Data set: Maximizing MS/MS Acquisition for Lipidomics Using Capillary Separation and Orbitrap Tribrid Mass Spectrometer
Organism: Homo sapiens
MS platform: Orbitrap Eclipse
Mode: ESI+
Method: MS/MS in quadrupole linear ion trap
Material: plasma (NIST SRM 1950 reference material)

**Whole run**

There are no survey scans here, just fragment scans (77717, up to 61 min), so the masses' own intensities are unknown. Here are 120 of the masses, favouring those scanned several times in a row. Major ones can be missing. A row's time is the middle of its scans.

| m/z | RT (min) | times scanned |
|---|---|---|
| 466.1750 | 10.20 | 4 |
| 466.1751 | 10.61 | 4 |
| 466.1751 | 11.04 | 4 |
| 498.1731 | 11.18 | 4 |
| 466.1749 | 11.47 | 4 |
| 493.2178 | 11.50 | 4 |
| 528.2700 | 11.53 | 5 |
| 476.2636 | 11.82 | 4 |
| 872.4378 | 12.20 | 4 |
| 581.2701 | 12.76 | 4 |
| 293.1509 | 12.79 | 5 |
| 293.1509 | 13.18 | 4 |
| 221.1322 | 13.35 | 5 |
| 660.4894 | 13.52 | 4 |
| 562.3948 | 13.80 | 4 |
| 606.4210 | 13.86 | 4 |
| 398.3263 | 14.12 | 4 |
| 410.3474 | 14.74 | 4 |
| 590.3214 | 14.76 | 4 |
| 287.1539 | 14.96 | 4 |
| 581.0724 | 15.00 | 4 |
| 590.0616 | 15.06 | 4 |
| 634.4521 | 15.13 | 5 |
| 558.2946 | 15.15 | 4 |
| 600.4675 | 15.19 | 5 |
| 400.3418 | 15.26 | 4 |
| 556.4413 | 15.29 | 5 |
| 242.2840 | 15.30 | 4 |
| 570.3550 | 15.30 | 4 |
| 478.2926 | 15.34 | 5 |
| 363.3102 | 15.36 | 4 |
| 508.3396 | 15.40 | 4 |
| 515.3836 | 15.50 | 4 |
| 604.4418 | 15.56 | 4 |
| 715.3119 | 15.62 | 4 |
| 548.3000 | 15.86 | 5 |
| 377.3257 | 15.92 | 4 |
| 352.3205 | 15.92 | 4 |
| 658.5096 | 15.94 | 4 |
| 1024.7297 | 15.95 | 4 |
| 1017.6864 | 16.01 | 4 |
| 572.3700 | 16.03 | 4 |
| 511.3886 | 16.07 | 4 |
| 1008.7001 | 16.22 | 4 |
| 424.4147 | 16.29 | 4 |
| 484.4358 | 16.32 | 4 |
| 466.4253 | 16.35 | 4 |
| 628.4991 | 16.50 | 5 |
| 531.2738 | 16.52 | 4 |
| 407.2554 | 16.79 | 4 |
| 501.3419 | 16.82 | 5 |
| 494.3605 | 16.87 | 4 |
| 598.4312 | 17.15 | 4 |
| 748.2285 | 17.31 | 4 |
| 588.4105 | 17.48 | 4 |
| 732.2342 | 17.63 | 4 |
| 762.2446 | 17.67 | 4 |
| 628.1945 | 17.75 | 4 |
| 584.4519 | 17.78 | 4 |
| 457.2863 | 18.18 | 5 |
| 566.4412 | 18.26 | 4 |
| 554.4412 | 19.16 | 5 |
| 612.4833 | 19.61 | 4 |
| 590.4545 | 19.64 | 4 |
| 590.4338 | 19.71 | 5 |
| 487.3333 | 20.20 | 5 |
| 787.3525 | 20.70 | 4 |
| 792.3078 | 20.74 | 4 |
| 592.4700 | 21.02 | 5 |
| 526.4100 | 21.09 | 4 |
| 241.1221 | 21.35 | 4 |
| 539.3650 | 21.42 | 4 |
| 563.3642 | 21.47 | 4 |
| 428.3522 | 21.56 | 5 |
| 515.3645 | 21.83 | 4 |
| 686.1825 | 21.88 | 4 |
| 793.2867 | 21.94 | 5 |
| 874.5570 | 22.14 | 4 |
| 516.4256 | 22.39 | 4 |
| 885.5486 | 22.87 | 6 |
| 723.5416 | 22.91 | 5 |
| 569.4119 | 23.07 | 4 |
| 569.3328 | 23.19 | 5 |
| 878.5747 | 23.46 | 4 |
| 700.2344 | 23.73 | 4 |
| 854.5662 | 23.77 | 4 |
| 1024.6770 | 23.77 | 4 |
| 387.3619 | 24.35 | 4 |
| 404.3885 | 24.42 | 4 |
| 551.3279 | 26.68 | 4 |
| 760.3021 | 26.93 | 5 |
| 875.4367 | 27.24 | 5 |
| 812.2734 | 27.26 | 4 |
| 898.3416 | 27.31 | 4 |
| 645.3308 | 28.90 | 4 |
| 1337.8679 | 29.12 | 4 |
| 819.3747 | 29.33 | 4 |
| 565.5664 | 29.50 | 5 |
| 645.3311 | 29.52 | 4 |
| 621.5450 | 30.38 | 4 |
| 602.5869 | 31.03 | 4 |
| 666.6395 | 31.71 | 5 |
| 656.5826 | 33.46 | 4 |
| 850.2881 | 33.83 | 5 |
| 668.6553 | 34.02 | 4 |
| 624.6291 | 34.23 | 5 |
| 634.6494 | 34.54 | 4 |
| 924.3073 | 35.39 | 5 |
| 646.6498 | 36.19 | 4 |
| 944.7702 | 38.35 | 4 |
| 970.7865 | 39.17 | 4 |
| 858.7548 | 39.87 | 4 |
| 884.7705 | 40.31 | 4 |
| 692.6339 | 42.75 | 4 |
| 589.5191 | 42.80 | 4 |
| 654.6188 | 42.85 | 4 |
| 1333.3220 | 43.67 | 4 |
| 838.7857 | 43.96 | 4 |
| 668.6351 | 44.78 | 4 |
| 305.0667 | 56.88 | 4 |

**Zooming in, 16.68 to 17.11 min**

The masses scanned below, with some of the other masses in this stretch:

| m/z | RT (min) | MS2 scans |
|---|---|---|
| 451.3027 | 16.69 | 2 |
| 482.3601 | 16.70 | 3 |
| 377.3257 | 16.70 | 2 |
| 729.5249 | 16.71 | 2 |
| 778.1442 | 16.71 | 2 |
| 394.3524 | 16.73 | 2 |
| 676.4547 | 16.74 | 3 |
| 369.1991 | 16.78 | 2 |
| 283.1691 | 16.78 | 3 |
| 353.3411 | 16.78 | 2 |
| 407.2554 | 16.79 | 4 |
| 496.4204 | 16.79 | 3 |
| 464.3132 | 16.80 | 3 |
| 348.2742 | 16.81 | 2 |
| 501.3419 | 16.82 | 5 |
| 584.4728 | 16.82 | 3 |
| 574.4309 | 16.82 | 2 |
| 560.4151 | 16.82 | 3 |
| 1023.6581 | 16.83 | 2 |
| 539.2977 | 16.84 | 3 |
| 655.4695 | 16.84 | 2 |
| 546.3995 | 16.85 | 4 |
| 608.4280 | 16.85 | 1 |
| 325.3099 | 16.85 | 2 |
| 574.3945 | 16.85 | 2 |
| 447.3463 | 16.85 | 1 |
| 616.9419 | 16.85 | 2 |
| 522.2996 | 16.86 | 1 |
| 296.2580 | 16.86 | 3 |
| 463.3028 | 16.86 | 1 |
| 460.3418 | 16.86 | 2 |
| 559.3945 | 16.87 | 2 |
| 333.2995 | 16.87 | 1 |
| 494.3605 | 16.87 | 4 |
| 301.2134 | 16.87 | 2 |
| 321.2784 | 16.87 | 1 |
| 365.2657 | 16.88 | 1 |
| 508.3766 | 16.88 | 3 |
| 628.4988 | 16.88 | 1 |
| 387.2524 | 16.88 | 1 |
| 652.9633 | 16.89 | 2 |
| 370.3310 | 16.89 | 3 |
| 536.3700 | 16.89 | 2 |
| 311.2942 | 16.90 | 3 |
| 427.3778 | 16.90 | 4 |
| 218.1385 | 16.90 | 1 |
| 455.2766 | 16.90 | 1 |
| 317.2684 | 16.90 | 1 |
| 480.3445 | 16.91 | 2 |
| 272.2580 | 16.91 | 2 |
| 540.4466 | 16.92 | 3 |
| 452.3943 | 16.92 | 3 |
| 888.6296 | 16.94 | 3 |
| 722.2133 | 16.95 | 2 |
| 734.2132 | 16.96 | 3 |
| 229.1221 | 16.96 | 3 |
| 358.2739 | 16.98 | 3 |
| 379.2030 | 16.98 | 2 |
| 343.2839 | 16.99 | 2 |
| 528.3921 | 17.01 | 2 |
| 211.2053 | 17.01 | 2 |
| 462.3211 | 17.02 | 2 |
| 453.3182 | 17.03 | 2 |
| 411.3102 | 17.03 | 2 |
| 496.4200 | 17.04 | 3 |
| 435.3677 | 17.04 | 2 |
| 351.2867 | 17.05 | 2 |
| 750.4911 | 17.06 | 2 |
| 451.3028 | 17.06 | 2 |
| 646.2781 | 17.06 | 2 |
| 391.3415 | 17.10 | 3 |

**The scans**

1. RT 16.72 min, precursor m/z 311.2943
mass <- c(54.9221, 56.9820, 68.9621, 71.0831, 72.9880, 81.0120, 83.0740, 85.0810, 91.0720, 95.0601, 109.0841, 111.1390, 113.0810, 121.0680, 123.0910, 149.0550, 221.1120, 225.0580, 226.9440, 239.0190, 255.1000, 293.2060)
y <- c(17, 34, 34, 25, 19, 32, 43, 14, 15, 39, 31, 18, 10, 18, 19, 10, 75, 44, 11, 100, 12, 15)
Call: Ion formula probably C20H39O2+. Much of the strong signal is not assigned to this ion.

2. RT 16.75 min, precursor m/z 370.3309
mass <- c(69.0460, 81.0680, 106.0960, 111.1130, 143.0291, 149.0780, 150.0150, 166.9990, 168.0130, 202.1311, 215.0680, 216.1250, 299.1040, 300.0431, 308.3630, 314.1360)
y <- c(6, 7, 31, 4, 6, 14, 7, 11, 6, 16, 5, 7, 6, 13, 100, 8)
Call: Ion formula probably C22H44NO3+. This scan alone may not settle the call. Much of the strong signal is not assigned to this ion.

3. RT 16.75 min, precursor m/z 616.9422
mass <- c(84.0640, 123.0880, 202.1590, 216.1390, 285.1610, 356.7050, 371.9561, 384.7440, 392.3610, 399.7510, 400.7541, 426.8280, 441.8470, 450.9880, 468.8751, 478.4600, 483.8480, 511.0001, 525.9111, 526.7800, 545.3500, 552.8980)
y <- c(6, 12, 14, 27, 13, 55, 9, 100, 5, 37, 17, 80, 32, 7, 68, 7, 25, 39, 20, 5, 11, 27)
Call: Reads as inorganic or metal-containing ion. Estimated probability 0.65.

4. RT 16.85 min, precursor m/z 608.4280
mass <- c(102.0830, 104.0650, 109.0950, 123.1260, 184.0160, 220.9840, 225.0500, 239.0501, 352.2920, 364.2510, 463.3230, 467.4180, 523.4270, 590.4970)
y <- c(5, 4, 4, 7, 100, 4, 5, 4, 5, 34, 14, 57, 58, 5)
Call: Ion formula probably C31H63NO8P+. This scan alone may not settle the call.

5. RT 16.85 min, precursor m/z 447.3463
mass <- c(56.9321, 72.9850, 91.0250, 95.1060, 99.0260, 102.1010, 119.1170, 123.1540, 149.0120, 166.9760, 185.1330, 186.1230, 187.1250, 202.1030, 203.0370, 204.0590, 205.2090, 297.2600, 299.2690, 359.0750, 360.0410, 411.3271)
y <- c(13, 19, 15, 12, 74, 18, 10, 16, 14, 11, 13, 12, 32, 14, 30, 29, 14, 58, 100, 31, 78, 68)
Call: Ion formula probably C28H47O4+. This scan alone may not settle the call. Much of the strong signal is not assigned to this ion.

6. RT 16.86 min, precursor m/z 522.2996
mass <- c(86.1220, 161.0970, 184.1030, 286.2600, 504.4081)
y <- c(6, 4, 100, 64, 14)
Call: Candidate ion formulas, none certain: C27H44N3O5S+, score 0.19. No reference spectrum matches.

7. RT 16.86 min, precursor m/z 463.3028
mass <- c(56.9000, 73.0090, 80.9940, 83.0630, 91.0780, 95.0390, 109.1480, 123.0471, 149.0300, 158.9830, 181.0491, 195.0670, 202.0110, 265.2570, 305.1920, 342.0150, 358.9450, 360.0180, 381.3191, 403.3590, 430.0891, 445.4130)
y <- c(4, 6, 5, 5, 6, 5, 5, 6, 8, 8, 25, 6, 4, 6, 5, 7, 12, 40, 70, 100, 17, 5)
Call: Ion formula C25H44NaO6+; adduct and structure open. Another ion of the same compound would help confirm this.

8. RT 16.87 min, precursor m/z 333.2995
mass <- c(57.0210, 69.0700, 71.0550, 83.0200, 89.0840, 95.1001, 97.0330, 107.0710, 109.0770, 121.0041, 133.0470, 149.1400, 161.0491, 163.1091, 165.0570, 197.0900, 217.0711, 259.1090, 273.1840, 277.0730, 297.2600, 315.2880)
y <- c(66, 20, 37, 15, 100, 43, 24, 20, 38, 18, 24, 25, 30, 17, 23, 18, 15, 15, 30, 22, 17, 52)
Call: Neutral losses: H2O to 315.2880. No confident formula. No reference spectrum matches.

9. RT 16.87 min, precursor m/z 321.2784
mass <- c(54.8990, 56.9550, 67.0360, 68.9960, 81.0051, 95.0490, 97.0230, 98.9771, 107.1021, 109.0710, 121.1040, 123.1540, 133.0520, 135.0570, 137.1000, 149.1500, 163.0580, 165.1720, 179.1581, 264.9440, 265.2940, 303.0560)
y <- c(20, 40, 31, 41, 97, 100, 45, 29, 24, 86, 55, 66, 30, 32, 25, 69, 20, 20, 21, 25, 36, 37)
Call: Ion formula probably C21H37O2+.

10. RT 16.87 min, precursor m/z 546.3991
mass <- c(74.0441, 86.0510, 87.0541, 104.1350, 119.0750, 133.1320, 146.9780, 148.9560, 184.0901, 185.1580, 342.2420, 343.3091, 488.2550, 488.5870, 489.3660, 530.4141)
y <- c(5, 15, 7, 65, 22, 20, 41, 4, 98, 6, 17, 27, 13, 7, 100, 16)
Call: Ion formula probably C29H56NO8+. This scan alone may not settle the call.

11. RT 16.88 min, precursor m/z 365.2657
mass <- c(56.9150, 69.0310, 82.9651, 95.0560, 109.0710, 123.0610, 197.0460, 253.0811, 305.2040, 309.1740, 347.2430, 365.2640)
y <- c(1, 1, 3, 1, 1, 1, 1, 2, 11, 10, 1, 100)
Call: Ion formula C20H38NaO4+; adduct and structure open. This scan alone may not settle the call.

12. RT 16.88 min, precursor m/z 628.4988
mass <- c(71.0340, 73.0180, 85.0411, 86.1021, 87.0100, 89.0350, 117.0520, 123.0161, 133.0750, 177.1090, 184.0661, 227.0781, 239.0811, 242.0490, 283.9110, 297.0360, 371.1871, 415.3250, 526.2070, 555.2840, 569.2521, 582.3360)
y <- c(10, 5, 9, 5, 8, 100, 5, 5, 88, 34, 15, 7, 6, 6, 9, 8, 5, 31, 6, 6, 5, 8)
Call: Ion formula C32H70NO10+; adduct and structure open. This scan alone may not settle the call. Much of the strong signal is not assigned to this ion.

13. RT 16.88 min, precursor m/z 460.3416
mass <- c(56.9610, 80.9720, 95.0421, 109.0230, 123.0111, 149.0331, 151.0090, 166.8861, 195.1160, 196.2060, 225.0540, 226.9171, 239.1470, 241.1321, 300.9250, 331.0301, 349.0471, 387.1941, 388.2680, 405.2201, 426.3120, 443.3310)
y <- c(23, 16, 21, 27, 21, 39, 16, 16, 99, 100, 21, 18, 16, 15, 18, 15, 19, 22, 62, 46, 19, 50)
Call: Ion formula probably C28H46NO4+. Much of the strong signal is not assigned to this ion.

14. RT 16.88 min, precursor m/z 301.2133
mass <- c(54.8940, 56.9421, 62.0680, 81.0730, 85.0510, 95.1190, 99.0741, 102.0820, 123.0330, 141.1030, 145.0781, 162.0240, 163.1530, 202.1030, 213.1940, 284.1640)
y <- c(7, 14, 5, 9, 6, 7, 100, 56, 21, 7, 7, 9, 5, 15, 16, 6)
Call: Ion formula probably C18H30NaO2+. Another ion of the same compound would help confirm this. Much of the strong signal is not assigned to this ion.

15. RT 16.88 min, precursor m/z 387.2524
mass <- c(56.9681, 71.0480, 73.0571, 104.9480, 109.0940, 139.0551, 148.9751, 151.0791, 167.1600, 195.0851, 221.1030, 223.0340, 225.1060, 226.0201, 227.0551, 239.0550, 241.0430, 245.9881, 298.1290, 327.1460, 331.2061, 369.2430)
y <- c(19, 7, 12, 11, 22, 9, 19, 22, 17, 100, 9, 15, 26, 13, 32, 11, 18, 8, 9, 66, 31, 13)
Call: Ion formula probably C24H35O4+. Much of the strong signal is not assigned to this ion.

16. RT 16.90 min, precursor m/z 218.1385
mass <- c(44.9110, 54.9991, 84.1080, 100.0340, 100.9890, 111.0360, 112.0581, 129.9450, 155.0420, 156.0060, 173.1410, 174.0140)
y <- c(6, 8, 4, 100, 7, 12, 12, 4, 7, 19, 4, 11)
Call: Ion formula probably C10H20NO4+. Much of the strong signal is not assigned to this ion.

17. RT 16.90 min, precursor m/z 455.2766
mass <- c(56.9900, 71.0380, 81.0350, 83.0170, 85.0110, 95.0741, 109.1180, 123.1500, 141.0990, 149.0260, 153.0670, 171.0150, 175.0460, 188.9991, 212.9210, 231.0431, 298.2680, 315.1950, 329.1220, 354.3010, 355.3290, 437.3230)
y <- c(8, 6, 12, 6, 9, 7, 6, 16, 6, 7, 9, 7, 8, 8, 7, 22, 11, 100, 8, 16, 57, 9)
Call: Ion formula probably C26H40NaO5+. Another ion of the same compound would help confirm this.

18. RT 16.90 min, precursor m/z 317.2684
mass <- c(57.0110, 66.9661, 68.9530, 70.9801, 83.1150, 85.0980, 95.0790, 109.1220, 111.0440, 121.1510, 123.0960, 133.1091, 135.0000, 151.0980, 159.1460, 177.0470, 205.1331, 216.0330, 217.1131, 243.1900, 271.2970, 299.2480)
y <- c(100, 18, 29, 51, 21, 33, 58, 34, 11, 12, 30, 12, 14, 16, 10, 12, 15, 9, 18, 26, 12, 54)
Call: No confident formula. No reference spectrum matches.

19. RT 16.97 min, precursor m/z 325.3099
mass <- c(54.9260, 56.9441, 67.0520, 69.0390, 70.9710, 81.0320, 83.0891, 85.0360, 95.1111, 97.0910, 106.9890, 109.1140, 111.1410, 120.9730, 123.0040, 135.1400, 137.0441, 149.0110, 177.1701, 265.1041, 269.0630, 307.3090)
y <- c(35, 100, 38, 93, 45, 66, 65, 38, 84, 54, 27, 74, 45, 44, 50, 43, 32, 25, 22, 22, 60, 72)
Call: No confident formula. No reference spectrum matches.

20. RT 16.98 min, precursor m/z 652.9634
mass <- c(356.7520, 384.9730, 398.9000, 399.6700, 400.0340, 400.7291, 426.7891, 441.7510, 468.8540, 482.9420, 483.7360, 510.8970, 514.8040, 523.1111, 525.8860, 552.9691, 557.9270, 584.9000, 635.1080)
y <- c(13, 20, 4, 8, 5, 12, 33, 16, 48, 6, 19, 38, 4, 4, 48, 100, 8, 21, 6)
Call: Reads as inorganic or metal-containing ion. Estimated probability 0.65.

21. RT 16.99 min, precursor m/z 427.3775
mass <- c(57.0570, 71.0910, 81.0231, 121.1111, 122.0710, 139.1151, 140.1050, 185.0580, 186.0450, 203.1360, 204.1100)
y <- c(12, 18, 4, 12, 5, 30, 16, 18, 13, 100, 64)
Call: Ion formula C26H51O4+; adduct and structure open. This scan alone may not settle the call. Much of the strong signal is not assigned to this ion.

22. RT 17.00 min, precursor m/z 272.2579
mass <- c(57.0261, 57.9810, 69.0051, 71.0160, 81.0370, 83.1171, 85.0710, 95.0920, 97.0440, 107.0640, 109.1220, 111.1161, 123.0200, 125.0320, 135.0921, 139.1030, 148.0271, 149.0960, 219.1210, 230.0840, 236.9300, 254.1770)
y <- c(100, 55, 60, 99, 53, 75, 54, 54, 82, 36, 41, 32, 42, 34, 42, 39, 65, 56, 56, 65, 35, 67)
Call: Ion formula probably C16H34NO2+. Much of the strong signal is not assigned to this ion.

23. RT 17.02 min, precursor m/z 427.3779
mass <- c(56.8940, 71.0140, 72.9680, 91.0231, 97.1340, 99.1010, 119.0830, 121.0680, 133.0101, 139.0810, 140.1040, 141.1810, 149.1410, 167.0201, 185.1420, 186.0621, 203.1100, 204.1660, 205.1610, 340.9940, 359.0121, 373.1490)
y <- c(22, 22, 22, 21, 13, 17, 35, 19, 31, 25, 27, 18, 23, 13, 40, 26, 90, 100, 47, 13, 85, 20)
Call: Ion formula C26H51O4+; adduct and structure open. This scan alone may not settle the call. Much of the strong signal is not assigned to this ion.

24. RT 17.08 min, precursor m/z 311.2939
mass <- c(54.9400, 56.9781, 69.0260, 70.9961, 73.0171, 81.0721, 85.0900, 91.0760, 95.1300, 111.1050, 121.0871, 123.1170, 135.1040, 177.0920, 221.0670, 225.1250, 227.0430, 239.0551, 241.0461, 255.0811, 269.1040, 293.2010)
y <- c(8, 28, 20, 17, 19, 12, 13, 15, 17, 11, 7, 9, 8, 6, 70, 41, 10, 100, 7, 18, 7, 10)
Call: Ion formula probably C20H39O2+. This scan alone may not settle the call. Much of the strong signal is not assigned to this ion.

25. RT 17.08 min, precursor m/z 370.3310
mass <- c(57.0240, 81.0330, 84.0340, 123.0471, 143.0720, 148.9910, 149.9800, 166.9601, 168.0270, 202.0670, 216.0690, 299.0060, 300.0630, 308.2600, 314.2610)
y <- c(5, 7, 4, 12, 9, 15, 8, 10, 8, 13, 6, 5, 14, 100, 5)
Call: Ion formula C22H44NO3+; adduct and structure open. This scan alone may not settle the call.

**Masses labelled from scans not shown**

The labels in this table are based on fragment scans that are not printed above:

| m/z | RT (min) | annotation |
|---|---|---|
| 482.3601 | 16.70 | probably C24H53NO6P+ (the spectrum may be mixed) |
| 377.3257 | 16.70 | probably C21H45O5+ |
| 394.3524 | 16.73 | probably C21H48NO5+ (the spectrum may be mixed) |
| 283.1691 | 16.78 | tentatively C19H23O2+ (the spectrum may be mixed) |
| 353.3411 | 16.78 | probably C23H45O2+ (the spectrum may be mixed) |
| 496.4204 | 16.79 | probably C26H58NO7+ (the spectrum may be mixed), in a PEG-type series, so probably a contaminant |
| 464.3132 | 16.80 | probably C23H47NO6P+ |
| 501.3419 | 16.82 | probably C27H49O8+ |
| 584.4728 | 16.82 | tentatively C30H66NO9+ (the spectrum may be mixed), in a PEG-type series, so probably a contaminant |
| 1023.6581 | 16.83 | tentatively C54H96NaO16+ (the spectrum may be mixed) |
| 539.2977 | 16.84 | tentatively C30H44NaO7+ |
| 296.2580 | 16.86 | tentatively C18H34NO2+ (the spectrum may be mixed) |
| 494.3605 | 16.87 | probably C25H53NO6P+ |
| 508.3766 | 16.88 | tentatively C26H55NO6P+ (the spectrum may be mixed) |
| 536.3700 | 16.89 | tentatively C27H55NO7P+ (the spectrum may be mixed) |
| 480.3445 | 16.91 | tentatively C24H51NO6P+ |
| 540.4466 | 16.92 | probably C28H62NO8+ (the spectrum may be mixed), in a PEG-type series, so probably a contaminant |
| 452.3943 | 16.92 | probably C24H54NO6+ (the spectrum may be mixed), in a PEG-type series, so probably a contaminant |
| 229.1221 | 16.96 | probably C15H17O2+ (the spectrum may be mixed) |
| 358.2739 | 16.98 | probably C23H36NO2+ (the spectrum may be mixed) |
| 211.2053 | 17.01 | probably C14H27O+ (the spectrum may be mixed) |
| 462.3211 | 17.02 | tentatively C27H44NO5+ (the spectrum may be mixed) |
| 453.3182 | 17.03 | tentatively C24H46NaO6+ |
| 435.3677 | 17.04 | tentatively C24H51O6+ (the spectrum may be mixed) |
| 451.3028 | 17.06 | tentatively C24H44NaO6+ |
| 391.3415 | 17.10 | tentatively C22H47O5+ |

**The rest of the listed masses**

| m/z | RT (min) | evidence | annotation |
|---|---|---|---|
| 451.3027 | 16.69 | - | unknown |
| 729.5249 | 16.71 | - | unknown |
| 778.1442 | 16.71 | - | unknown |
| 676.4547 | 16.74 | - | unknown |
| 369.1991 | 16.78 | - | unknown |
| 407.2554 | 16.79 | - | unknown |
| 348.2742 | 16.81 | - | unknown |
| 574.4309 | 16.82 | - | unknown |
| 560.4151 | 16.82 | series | probably a PEG-type polymer or detergent, in a series with steps of C2H4O |
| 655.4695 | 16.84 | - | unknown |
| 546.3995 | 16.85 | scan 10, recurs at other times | tentatively C29H56NO8+ (perhaps background, or a peak's tail) |
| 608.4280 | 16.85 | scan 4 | tentatively C31H63NO8P+ |
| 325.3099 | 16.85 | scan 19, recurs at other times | unknown (perhaps background, or a peak's tail) |
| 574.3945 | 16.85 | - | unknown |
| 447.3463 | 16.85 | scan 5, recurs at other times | tentatively C28H47O4+ (the spectrum may be mixed) (perhaps background, or a peak's tail) |
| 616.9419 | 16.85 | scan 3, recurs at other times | probably an inorganic or metal-containing ion (perhaps background, or a peak's tail) |
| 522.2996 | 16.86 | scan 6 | unknown |
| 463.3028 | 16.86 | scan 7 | probably C25H44NaO6+ |
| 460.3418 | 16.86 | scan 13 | tentatively C28H46NO4+ (the spectrum may be mixed) |
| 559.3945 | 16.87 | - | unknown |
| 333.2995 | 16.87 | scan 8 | unknown |
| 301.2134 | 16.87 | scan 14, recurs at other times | tentatively C18H30NaO2+ (the spectrum may be mixed) (perhaps background, or a peak's tail) |
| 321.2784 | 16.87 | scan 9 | tentatively C21H37O2+ |
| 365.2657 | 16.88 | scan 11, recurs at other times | probably C20H38NaO4+ (perhaps background, or a peak's tail) |
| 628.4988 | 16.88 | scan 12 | probably C32H70NO10+ (the spectrum may be mixed) |
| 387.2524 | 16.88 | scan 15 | tentatively C24H35O4+ (the spectrum may be mixed) |
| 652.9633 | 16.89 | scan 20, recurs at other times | probably an inorganic or metal-containing ion (perhaps background, or a peak's tail) |
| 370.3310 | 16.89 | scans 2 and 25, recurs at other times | tentatively C22H44NO3+ (the spectrum may be mixed) (perhaps background, or a peak's tail) |
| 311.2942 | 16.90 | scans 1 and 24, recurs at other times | tentatively C20H39O2+ (the spectrum may be mixed) (perhaps background, or a peak's tail) |
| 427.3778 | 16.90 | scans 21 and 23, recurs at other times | probably C26H51O4+ (the spectrum may be mixed) (perhaps background, or a peak's tail) |
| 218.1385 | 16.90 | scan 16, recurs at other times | tentatively C10H20NO4+ (the spectrum may be mixed) (perhaps background, or a peak's tail) |
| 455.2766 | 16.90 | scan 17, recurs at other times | tentatively C26H40NaO5+ (perhaps background, or a peak's tail) |
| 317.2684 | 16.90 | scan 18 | unknown |
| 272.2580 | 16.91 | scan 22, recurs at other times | tentatively C16H34NO2+ (the spectrum may be mixed) (perhaps background, or a peak's tail) |
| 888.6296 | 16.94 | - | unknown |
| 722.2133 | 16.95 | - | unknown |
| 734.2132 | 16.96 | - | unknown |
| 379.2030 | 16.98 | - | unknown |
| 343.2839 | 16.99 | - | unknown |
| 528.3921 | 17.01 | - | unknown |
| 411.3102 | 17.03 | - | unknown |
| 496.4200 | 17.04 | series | probably a PEG-type polymer or detergent, in a series with steps of C2H4O |
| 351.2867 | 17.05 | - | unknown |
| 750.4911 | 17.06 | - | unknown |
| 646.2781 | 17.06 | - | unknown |